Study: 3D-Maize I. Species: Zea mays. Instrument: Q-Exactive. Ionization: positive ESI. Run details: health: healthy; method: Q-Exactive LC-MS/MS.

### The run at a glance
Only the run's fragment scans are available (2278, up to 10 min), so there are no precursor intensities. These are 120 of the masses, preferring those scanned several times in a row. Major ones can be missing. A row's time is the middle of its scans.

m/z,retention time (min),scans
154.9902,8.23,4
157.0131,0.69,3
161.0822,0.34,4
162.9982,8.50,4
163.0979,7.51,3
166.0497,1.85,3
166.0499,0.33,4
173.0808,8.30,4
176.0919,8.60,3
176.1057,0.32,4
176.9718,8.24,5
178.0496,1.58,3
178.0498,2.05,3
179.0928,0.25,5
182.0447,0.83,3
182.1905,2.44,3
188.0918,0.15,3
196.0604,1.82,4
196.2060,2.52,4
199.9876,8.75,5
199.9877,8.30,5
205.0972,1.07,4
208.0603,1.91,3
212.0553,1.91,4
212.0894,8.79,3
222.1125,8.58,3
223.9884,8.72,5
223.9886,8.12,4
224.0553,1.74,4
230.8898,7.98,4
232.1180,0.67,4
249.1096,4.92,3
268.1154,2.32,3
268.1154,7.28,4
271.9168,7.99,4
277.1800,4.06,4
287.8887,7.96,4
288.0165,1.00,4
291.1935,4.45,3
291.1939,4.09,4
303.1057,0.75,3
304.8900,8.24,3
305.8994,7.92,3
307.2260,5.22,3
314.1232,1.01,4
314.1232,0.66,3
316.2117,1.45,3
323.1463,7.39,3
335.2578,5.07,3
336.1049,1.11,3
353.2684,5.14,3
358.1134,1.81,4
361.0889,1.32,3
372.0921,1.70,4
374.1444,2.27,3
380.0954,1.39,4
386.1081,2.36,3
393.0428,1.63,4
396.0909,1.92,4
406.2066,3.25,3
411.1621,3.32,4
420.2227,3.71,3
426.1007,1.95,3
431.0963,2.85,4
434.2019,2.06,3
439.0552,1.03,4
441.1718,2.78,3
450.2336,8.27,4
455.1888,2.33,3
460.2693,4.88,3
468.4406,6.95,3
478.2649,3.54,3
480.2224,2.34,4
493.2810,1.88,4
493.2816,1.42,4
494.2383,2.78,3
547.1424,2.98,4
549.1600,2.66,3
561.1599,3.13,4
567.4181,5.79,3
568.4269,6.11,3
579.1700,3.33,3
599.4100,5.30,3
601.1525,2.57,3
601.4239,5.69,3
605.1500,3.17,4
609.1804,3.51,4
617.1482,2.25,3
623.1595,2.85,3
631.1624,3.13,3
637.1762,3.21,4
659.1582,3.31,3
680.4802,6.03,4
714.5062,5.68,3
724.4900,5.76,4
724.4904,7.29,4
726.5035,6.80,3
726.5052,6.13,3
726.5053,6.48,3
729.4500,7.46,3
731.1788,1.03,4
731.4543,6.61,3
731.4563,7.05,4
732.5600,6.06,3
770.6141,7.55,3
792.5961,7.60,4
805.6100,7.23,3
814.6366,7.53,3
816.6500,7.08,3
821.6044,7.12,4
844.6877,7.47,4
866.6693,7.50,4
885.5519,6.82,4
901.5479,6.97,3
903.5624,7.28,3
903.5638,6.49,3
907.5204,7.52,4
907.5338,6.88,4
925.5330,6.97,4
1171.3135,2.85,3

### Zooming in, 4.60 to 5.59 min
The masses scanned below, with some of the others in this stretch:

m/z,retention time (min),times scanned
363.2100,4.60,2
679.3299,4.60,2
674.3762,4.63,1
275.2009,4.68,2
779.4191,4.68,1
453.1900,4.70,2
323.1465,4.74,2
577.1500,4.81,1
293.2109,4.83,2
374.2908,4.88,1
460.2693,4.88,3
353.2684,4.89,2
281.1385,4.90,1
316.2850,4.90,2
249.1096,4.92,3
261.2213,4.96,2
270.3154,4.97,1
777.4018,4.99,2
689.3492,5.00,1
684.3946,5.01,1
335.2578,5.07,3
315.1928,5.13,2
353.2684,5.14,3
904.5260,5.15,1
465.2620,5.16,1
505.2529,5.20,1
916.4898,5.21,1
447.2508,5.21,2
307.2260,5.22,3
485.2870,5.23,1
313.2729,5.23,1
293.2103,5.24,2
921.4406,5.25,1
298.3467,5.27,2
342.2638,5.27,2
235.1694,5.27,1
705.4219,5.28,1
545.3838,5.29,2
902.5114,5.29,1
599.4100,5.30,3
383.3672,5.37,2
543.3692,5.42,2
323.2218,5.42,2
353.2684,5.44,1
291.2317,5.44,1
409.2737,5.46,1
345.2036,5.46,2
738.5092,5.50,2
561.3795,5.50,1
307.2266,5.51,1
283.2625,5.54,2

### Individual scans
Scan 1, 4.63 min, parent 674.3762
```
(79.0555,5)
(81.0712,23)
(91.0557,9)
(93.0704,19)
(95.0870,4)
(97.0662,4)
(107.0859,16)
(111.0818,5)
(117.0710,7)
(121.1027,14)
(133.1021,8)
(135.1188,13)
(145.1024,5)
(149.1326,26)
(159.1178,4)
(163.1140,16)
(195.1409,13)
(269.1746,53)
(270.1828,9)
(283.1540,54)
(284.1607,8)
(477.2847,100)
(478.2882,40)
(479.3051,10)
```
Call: Likely formula C33H52O13 ([M+NH4]+, ion C33H56NO13+).
Peaks: 93.0704: C7H9+; 107.0859: C8H11+; 117.0710: C9H9+; 133.1021: C10H13+; 149.1326: C11H17+; 159.1178: C12H15+; 269.1746: C15H25O4+; 283.1540: C15H23O5+; 477.2847: C27H41O7+ loss of C6H15NO6

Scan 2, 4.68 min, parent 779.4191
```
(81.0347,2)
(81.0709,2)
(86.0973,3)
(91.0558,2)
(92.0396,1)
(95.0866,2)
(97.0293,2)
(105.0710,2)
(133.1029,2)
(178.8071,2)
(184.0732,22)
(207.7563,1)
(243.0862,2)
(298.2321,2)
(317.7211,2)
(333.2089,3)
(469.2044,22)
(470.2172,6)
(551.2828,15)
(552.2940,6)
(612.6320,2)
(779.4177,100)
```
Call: By mass alone: 97.0293 C5H5O2+, 86.0973 C5H12N+. Formula: undetermined. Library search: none.

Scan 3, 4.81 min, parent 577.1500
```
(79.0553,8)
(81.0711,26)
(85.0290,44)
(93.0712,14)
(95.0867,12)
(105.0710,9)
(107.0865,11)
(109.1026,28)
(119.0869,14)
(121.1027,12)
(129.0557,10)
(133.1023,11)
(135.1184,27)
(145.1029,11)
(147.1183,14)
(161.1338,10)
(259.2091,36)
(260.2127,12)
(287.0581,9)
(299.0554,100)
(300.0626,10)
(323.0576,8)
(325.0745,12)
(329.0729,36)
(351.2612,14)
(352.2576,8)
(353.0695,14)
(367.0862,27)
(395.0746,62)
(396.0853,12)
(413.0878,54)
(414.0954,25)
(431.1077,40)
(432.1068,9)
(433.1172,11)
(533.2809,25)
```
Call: By mass alone: 85.0290 C4H5O2+. Formula: undetermined. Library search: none.

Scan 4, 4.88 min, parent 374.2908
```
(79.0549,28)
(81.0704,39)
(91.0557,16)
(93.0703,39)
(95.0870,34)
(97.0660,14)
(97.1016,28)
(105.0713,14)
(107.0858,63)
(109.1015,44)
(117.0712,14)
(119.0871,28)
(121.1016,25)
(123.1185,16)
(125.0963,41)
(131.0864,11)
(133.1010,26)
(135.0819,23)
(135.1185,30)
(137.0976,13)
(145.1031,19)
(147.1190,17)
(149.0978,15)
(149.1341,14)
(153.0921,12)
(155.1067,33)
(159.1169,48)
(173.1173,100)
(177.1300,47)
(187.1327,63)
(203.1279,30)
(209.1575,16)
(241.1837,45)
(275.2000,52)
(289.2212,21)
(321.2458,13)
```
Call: Composition C20H40NO5+; not identified further.
Peaks: 79.0549: C6H7+; 81.0704: C6H9+; 93.0703: C7H9+; 97.1016: C7H13+; 107.0858: C8H11+; 109.1015: C8H13+; 125.0963: C8H13O+; 131.0864: C10H11+; 133.1010: C10H13+; 153.0921: C9H13O2+; 155.1067: C9H15O2+; 159.1169: C12H15+; 173.1173: C9H17O3+; 187.1327: C10H19O3+ loss of C10H21NO2; 203.1279: C10H19O4+ loss of C10H21NO; 241.1837: C17H23N+•; 275.2000: C18H27O2+

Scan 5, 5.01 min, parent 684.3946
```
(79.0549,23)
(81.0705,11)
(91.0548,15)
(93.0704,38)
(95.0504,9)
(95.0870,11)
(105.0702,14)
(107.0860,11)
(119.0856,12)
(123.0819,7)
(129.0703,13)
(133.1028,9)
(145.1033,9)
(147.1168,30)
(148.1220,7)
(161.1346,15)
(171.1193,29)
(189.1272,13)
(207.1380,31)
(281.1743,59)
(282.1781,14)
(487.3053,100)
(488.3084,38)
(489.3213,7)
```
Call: Tentative composition C35H58NO12+.
Peaks: 79.0549: C6H7+; 81.0705: C6H9+; 91.0548: C7H7+; 93.0704: C7H9+; 105.0702: C8H9+; 107.0860: C8H11+; 119.0856: C9H11+; 129.0703: C10H9+; 147.1168: C11H15+; 189.1272: C13H17O+; 207.1380: C13H19O2+; 281.1743: C16H25O4+; 487.3053: C29H43O6+ loss of C6H15NO6; 489.3213: C29H45O6+ loss of C6H13NO6

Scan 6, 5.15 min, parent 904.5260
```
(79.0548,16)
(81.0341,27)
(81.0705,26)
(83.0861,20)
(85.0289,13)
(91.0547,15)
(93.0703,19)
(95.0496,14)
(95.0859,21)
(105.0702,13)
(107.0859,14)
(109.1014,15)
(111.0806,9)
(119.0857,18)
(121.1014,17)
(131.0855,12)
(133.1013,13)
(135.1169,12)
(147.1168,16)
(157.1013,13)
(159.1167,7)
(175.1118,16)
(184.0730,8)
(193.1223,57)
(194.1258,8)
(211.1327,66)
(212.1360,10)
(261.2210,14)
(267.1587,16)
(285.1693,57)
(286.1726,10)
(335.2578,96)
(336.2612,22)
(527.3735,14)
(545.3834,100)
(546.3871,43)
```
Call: Likely formula C45H74O17 ([M+NH4]+, ion C45H78NO17+).
Peaks: 79.0548: C6H7+; 81.0341: C5H5O+; 81.0705: C6H9+; 83.0861: C6H11+; 85.0289: C4H5O2+; 91.0547: C7H7+; 93.0703: C7H9+; 95.0496: C6H7O+; 95.0859: C7H11+; 105.0702: C8H9+; 107.0859: C8H11+; 109.1014: C8H13+; 111.0806: C7H11O+; 119.0857: C9H11+; 131.0855: C10H11+; 133.1013: C10H13+; 135.1169: C10H15+; 147.1168: C11H15+; 157.1013: C12H13+; 159.1167: C12H15+; 175.1118: C12H15O+; 193.1223: C12H17O2+; 211.1327: C12H19O3+; 261.2210: C18H29O+; 267.1587: C15H23O4+; 285.1693: C15H25O5+; 335.2578: C21H35O3+; 527.3735: C33H51O5+; 545.3834: C33H53O6+

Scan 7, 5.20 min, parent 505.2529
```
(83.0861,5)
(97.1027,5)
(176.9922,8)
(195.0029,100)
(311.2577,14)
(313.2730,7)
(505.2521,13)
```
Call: Likely formula C22H43O9P ([M+Na]+, ion C22H43NaO9P+). Class: Glycerophospholipids.
Peaks: 83.0861: C6H11+; 176.9922: C3H7NaO5P+; 195.0029: C3H9NaO6P+; 311.2577: C19H35O3+ loss of C3H8NaO6P; 313.2730: C19H37O3+ loss of C3H6NaO6P; 505.2521: C22H43NaO9P+ (precursor)

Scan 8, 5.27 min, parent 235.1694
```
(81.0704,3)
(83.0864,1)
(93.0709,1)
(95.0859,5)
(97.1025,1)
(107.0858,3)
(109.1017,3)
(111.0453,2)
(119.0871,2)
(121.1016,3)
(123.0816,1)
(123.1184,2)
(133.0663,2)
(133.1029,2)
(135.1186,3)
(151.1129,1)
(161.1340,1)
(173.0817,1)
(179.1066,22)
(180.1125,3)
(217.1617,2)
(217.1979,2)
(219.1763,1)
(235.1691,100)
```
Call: Composition C15H23O2+; not identified further.
Peaks: 81.0704: C6H9+ loss of C9H14O2; 83.0864: C6H11+ loss of C9H12O2; 93.0709: C7H9+ loss of C8H14O2; 95.0859: C7H11+ loss of C8H12O2; 107.0858: C8H11+ loss of C7H12O2; 109.1017: C8H13+ loss of C7H10O2; 151.1129: C10H15O+ loss of C5H8O; 179.1066: C11H15O2+ loss of C4H8; 235.1691: C15H23O2+ (precursor)
Possible structures for C15H22O2 [M+H]+ (probability): C=C1CCCC(C)(C)C1CC=C1CCOC1=O (0.09); Valerenic acid, CC(=CC1CCC(C)C2CCC(C)=C12)C(=O)O (0.03); none of these (0.88)

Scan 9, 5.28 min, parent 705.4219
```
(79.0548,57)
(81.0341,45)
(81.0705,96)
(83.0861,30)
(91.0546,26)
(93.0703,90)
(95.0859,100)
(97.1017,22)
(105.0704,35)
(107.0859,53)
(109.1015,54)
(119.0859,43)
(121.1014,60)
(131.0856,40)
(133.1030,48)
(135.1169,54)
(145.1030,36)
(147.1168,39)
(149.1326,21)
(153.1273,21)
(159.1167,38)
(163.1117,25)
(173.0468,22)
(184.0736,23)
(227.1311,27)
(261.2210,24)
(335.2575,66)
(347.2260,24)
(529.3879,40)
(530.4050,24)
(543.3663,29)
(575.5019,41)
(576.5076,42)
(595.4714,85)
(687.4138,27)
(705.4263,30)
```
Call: Tentative composition C39H61O11+. This scan alone may not settle the call.
Peaks: 79.0548: C6H7+; 81.0341: C5H5O+; 81.0705: C6H9+; 83.0861: C6H11+; 91.0546: C7H7+; 93.0703: C7H9+; 95.0859: C7H11+; 97.1017: C7H13+; 105.0704: C8H9+; 107.0859: C8H11+; 109.1015: C8H13+; 119.0859: C9H11+; 131.0856: C10H11+; 135.1169: C10H15+; 147.1168: C11H15+; 149.1326: C11H17+; 153.1273: C10H17O+; 159.1167: C12H15+; 163.1117: C11H15O+; 261.2210: C18H29O+; 335.2575: C21H35O3+; 529.3879: C33H53O5+ loss of C6H8O6; 543.3663: C33H51O6+ loss of C6H10O5; 687.4138: C39H59O10+ loss of H2O; 705.4263: C39H61O11+ (precursor)

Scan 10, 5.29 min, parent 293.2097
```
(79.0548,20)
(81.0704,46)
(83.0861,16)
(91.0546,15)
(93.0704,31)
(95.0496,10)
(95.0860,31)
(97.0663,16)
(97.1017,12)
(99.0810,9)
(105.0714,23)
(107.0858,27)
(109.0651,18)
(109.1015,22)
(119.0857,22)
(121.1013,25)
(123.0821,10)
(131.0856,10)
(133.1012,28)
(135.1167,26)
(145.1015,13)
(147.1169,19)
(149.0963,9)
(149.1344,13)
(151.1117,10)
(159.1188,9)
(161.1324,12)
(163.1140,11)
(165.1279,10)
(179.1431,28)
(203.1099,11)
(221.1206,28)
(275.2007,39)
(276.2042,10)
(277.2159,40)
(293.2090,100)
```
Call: Composition C16H30NaO3+; not identified further. This ion alone may not settle the call.
Peaks: 79.0548: C6H7+; 81.0704: C6H9+; 83.0861: C6H11+; 91.0546: C7H7+; 93.0704: C7H9+; 95.0496: C6H7O+; 95.0860: C7H11+ loss of C9H19NaO3; 97.1017: C7H13+ loss of C9H17NaO3; 99.0810: C6H11O+ loss of C10H19NaO2; 107.0858: C8H11+; 109.0651: C7H9O+; 109.1015: C8H13+ loss of C8H17NaO3; 119.0857: C9H11+; 131.0856: C10H11+; 133.1012: C10H13+; 135.1167: C10H15+; 145.1015: C11H13+; 147.1169: C11H15+; 149.0963: C10H13O+; 151.1117: C10H15O+; 161.1324: C12H17+; 165.1279: C11H17O+; 179.1431: C12H19O+; 293.2090: C16H30NaO3+ (precursor)

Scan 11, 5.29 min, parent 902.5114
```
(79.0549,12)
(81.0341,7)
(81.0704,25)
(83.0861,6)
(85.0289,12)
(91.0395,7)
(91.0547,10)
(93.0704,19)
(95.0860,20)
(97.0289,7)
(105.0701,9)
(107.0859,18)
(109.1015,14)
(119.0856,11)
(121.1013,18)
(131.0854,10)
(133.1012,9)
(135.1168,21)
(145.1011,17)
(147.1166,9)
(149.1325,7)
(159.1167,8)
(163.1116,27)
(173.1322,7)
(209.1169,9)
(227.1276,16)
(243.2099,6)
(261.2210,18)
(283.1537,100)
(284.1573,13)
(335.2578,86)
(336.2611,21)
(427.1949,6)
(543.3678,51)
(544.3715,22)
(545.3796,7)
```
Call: Composition C45H76NO17+; not identified further.
Peaks: 79.0549: C6H7+; 81.0341: C5H5O+; 81.0704: C6H9+; 83.0861: C6H11+; 85.0289: C4H5O2+; 91.0395: C3H7O3+; 91.0547: C7H7+; 93.0704: C7H9+; 95.0860: C7H11+; 97.0289: C5H5O2+; 105.0701: C8H9+; 107.0859: C8H11+; 109.1015: C8H13+; 119.0856: C9H11+; 131.0854: C10H11+; 133.1012: C10H13+; 135.1168: C10H15+; 145.1011: C11H13+; 147.1166: C11H15+; 149.1325: C11H17+; 159.1167: C12H15+; 163.1116: C11H15O+; 173.1322: C13H17+; 209.1169: C12H17O3+; 227.1276: C12H19O4+; 243.2099: C18H27+; 261.2210: C18H29O+; 283.1537: C15H23O5+; 335.2578: C21H35O3+; 427.1949: C21H31O9+; 543.3678: C33H51O6+

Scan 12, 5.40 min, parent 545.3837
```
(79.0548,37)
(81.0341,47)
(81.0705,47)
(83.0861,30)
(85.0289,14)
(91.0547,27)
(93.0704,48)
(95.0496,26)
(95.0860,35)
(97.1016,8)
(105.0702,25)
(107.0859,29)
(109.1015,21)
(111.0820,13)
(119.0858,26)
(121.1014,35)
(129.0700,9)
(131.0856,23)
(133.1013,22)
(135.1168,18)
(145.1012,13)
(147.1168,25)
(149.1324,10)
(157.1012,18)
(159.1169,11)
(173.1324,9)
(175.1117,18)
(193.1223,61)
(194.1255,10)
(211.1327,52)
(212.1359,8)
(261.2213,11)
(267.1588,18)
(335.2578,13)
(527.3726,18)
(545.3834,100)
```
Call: Composition C33H53O6+; not identified further.
Peaks: 79.0548: C6H7+; 81.0341: C5H5O+; 81.0705: C6H9+; 83.0861: C6H11+; 85.0289: C4H5O2+; 91.0547: C7H7+; 93.0704: C7H9+; 95.0496: C6H7O+; 95.0860: C7H11+; 97.1016: C7H13+; 105.0702: C8H9+; 107.0859: C8H11+; 109.1015: C8H13+; 119.0858: C9H11+; 129.0700: C10H9+; 131.0856: C10H11+; 133.1013: C10H13+; 135.1168: C10H15+; 145.1012: C11H13+; 147.1168: C11H15+; 149.1324: C11H17+; 157.1012: C12H13+; 159.1169: C12H15+; 173.1324: C13H17+; 175.1117: C12H15O+; 193.1223: C12H17O2+; 211.1327: C12H19O3+; 261.2213: C18H29O+; 267.1588: C15H23O4+; 335.2578: C21H35O3+; 527.3726: C33H51O5+ loss of H2O; 545.3834: C33H53O6+ (precursor)

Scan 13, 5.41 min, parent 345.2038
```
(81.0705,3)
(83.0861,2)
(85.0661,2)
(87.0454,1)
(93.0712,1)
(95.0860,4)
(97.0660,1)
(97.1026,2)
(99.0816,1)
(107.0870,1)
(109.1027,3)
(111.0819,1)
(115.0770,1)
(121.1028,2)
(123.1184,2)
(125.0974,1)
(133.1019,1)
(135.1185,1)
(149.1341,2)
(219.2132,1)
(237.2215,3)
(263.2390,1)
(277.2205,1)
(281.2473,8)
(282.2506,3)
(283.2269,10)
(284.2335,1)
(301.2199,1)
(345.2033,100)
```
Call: Likely formula C19H30O4 ([M+Na]+, ion C19H30NaO4+).

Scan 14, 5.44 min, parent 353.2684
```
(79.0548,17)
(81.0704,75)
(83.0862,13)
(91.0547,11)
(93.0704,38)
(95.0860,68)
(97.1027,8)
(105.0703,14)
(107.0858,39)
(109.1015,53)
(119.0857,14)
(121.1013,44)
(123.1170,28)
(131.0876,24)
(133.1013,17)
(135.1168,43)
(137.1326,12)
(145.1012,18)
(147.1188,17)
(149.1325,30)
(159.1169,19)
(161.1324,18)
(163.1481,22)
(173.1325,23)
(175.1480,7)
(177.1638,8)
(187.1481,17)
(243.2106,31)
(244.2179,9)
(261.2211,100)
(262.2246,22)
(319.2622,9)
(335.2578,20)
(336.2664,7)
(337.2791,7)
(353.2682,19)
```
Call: Tentatively the lipid MG 18:3 (C21H36O4, [M+H]+).
Peaks: 79.0548: C6H7+; 81.0704: C6H9+; 83.0862: C6H11+; 91.0547: C7H7+; 93.0704: C7H9+; 95.0860: C7H11+; 105.0703: C8H9+; 107.0858: C8H11+; 109.1015: C8H13+; 119.0857: C9H11+; 123.1170: C9H15+; 133.1013: C10H13+; 135.1168: C10H15+; 137.1326: C10H17+; 145.1012: C11H13+; 149.1325: C11H17+; 159.1169: C12H15+; 161.1324: C12H17+ loss of C9H20O4; 163.1481: C12H19+ loss of C9H18O4; 173.1325: C13H17+; 175.1480: C13H19+ loss of C8H18O4; 177.1638: C13H21+ loss of C8H16O4; 187.1481: C14H19+; 243.2106: C18H27+; 261.2211: C18H29O+ loss of C3H8O3; 335.2578: C21H35O3+ loss of H2O; 353.2682: C21H37O4+ (precursor)

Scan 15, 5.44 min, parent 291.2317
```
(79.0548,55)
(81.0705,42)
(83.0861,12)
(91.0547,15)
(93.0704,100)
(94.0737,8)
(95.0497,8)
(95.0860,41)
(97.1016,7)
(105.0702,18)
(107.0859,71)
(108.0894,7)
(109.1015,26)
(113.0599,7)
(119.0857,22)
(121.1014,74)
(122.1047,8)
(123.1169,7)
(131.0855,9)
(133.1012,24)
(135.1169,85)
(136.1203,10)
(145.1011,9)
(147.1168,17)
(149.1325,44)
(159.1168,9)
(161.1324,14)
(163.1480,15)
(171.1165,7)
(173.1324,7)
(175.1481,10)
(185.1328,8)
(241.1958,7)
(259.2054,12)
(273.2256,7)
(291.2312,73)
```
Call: Composition C19H31O2+; not identified further. Class: Fatty Acyls.
Peaks: 79.0548: C6H7+; 81.0705: C6H9+; 83.0861: C6H11+; 91.0547: C7H7+; 93.0704: C7H9+ loss of C12H22O2; 95.0497: C6H7O+ loss of C13H24O; 95.0860: C7H11+ loss of C12H20O2; 97.1016: C7H13+ loss of C12H18O2; 105.0702: C8H9+ loss of C11H22O2; 107.0859: C8H11+ loss of C11H20O2; 109.1015: C8H13+ loss of C11H18O2; 113.0599: C6H9O2+ loss of C13H22; 119.0857: C9H11+ loss of C10H20O2; 123.1169: C9H15+ loss of C10H16O2; 131.0855: C10H11+ loss of C9H20O2; 133.1012: C10H13+ loss of C9H18O2; 135.1169: C10H15+ loss of C9H16O2; 145.1011: C11H13+ loss of C8H18O2; 147.1168: C11H15+ loss of C8H16O2; 149.1325: C11H17+ loss of C8H14O2; 159.1168: C12H15+ loss of C7H16O2; 161.1324: C12H17+ loss of C7H14O2; 163.1480: C12H19+ loss of C7H12O2; 173.1324: C13H17+ loss of C6H14O2; 175.1481: C13H19+ loss of C6H12O2; 241.1958: C18H25+; 259.2054: C18H27O+ loss of CH4O; 291.2312: C19H31O2+ (precursor)

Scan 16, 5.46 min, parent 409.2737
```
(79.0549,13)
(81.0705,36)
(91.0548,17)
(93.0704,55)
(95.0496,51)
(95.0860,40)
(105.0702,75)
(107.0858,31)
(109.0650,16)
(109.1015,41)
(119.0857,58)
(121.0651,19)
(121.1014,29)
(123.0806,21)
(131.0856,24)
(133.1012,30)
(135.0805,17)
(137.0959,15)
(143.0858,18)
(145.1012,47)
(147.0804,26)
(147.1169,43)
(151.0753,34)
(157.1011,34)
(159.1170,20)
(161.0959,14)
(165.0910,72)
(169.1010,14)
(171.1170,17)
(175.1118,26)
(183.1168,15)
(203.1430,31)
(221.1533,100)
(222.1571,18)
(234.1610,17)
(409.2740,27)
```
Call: Composition C27H37O3+; not identified further. Class: Prenol lipids.
Peaks: 79.0549: C6H7+; 81.0705: C6H9+; 91.0548: C7H7+; 93.0704: C7H9+; 95.0496: C6H7O+; 95.0860: C7H11+; 105.0702: C8H9+; 107.0858: C8H11+; 109.0650: C7H9O+; 109.1015: C8H13+; 119.0857: C9H11+; 121.0651: C8H9O+; 123.0806: C8H11O+; 131.0856: C10H11+; 133.1012: C10H13+; 135.0805: C9H11O+; 137.0959: C9H13O+; 143.0858: C11H11+; 145.1012: C11H13+; 147.0804: C10H11O+; 147.1169: C11H15+; 151.0753: C9H11O2+; 157.1011: C12H13+; 159.1170: C12H15+; 161.0959: C11H13O+; 165.0910: C10H13O2+; 169.1010: C13H13+; 171.1170: C13H15+; 175.1118: C12H15O+; 183.1168: C14H15+; 203.1430: C14H19O+; 221.1533: C14H21O2+ loss of C13H16O; 234.1610: C15H22O2+•; 409.2740: C27H37O3+ (precursor)

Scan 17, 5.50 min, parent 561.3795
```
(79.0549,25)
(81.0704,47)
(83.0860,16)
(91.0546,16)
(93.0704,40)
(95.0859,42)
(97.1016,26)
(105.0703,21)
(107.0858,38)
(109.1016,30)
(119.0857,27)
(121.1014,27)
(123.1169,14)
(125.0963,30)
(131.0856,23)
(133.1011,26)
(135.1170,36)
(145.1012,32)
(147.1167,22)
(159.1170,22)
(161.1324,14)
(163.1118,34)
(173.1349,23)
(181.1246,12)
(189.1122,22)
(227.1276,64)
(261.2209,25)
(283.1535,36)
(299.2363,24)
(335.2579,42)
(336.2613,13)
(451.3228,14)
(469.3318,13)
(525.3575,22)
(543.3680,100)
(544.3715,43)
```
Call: Composition C33H53O7+; not identified further.
Peaks: 79.0549: C6H7+; 81.0704: C6H9+; 83.0860: C6H11+; 91.0546: C7H7+; 93.0704: C7H9+; 95.0859: C7H11+; 97.1016: C7H13+; 105.0703: C8H9+; 107.0858: C8H11+; 109.1016: C8H13+; 119.0857: C9H11+; 123.1169: C9H15+; 125.0963: C8H13O+; 131.0856: C10H11+; 133.1011: C10H13+; 135.1170: C10H15+; 145.1012: C11H13+; 147.1167: C11H15+; 159.1170: C12H15+; 161.1324: C12H17+; 163.1118: C11H15O+; 189.1122: C9H17O4+; 227.1276: C12H19O4+; 261.2209: C18H29O+; 283.1535: C15H23O5+; 299.2363: C21H31O+; 335.2579: C21H35O3+; 451.3228: C30H43O3+; 469.3318: C30H45O4+ loss of C3H8O3; 525.3575: C33H49O5+ loss of 2 H2O; 543.3680: C33H51O6+ loss of H2O

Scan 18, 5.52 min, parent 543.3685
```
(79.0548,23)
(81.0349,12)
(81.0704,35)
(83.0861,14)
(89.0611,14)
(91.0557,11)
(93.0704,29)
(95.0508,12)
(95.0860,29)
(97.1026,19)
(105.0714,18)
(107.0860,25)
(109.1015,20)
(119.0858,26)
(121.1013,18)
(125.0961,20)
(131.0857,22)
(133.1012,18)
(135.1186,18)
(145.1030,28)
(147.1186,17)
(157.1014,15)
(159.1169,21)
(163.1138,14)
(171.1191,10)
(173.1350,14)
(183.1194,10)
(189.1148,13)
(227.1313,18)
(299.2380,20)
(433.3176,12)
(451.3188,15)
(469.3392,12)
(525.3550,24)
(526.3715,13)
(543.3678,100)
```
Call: Composition C33H51O6+; not identified further.

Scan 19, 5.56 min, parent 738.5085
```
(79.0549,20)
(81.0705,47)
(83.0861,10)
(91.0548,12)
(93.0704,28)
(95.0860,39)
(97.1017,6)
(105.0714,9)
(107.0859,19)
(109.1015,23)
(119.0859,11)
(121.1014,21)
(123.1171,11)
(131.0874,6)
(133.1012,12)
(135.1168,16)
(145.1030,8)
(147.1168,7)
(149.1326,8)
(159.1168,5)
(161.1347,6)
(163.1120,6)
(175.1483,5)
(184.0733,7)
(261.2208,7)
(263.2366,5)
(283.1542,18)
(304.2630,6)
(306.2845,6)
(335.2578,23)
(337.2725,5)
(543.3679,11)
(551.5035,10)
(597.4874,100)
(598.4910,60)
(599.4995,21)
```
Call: Composition C41H73NO8P+; not identified further. Class: Glycerophospholipids.
Peaks: 79.0549: C6H7+; 81.0705: C6H9+; 83.0861: C6H11+; 91.0548: C7H7+; 93.0704: C7H9+; 95.0860: C7H11+; 97.1017: C7H13+; 107.0859: C8H11+; 109.1015: C8H13+; 119.0859: C9H11+; 123.1171: C9H15+; 133.1012: C10H13+; 135.1168: C10H15+; 147.1168: C11H15+; 149.1326: C11H17+; 159.1168: C12H15+; 163.1120: C11H15O+; 175.1483: C13H19+; 184.0733: C5H15NO4P+; 261.2208: C18H29O+; 263.2366: C18H31O+; 283.1542: C15H23O5+; 304.2630: C20H34NO+; 335.2578: C21H35O3+; 337.2725: C21H37O3+; 551.5035: C35H67O4+ loss of C6H6NO4P; 597.4874: C39H65O4+ loss of C2H8NO4P

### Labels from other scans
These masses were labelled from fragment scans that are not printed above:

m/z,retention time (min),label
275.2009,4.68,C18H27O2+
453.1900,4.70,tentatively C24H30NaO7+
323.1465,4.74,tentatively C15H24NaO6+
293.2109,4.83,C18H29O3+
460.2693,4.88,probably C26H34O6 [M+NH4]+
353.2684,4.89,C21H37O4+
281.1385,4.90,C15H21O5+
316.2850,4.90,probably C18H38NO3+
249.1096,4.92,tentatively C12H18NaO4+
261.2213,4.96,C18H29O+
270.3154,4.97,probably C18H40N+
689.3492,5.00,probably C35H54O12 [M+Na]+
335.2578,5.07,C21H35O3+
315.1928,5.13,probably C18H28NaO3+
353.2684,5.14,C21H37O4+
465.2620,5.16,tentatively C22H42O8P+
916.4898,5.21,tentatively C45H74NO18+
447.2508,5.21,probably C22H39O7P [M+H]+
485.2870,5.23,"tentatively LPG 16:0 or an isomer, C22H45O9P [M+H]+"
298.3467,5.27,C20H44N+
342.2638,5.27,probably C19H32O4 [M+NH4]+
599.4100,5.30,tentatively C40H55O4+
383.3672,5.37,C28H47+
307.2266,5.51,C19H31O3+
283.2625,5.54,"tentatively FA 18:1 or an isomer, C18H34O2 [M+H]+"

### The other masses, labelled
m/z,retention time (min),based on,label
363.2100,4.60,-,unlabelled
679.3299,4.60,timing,probably [M+Na]+ of the molecule that gives 674.3762 (C33H52O13)
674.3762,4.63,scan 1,probably C33H52O13 [M+NH4]+
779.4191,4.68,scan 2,unlabelled
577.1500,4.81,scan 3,unlabelled
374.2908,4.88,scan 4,C20H40NO5+
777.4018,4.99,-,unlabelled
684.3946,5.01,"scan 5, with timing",probably [M+NH4]+ of the molecule that gives 689.3492 (C35H54O12)
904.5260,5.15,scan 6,probably C45H74O17 [M+NH4]+
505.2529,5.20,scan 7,probably C22H43O9P [M+Na]+
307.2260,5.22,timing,probably [M+H-H2O]+ of the molecule that gives 342.2638 (C19H32O4)
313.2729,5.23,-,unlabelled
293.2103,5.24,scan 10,probably C16H30NaO3+
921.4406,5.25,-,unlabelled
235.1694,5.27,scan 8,C15H23O2+
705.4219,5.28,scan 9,tentatively C39H61O11+
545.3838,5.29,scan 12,C33H53O6+
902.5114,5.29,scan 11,C45H76NO17+
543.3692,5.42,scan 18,probably C33H51O6+
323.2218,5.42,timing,probably [M+H]+ of the molecule that gives 345.2036 (C19H30O4)
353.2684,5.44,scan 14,"tentatively MG 18:3, C21H36O4 [M+H]+"
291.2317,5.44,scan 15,C19H31O2+
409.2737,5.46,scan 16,C27H37O3+
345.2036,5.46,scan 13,probably C19H30O4 [M+Na]+
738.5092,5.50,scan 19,C41H73NO8P+
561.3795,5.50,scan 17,C33H53O7+

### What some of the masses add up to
- At 4.63 min, 2 masses probably come from one molecule, C33H52O13: 674.3762 [M+NH4]+ and 679.3299 [M+Na]+.
- At 5.00 min, 2 masses probably come from one molecule, C35H54O12: 689.3492 [M+Na]+ and 684.3946 [M+NH4]+.
- At 5.27 min, 2 masses probably come from one molecule, C19H32O4: 342.2638 [M+NH4]+ and 307.2260 [M+H-H2O]+.
- At 5.46 min, 2 masses probably come from one molecule, C19H30O4: 345.2036 [M+Na]+ and 323.2218 [M+H]+.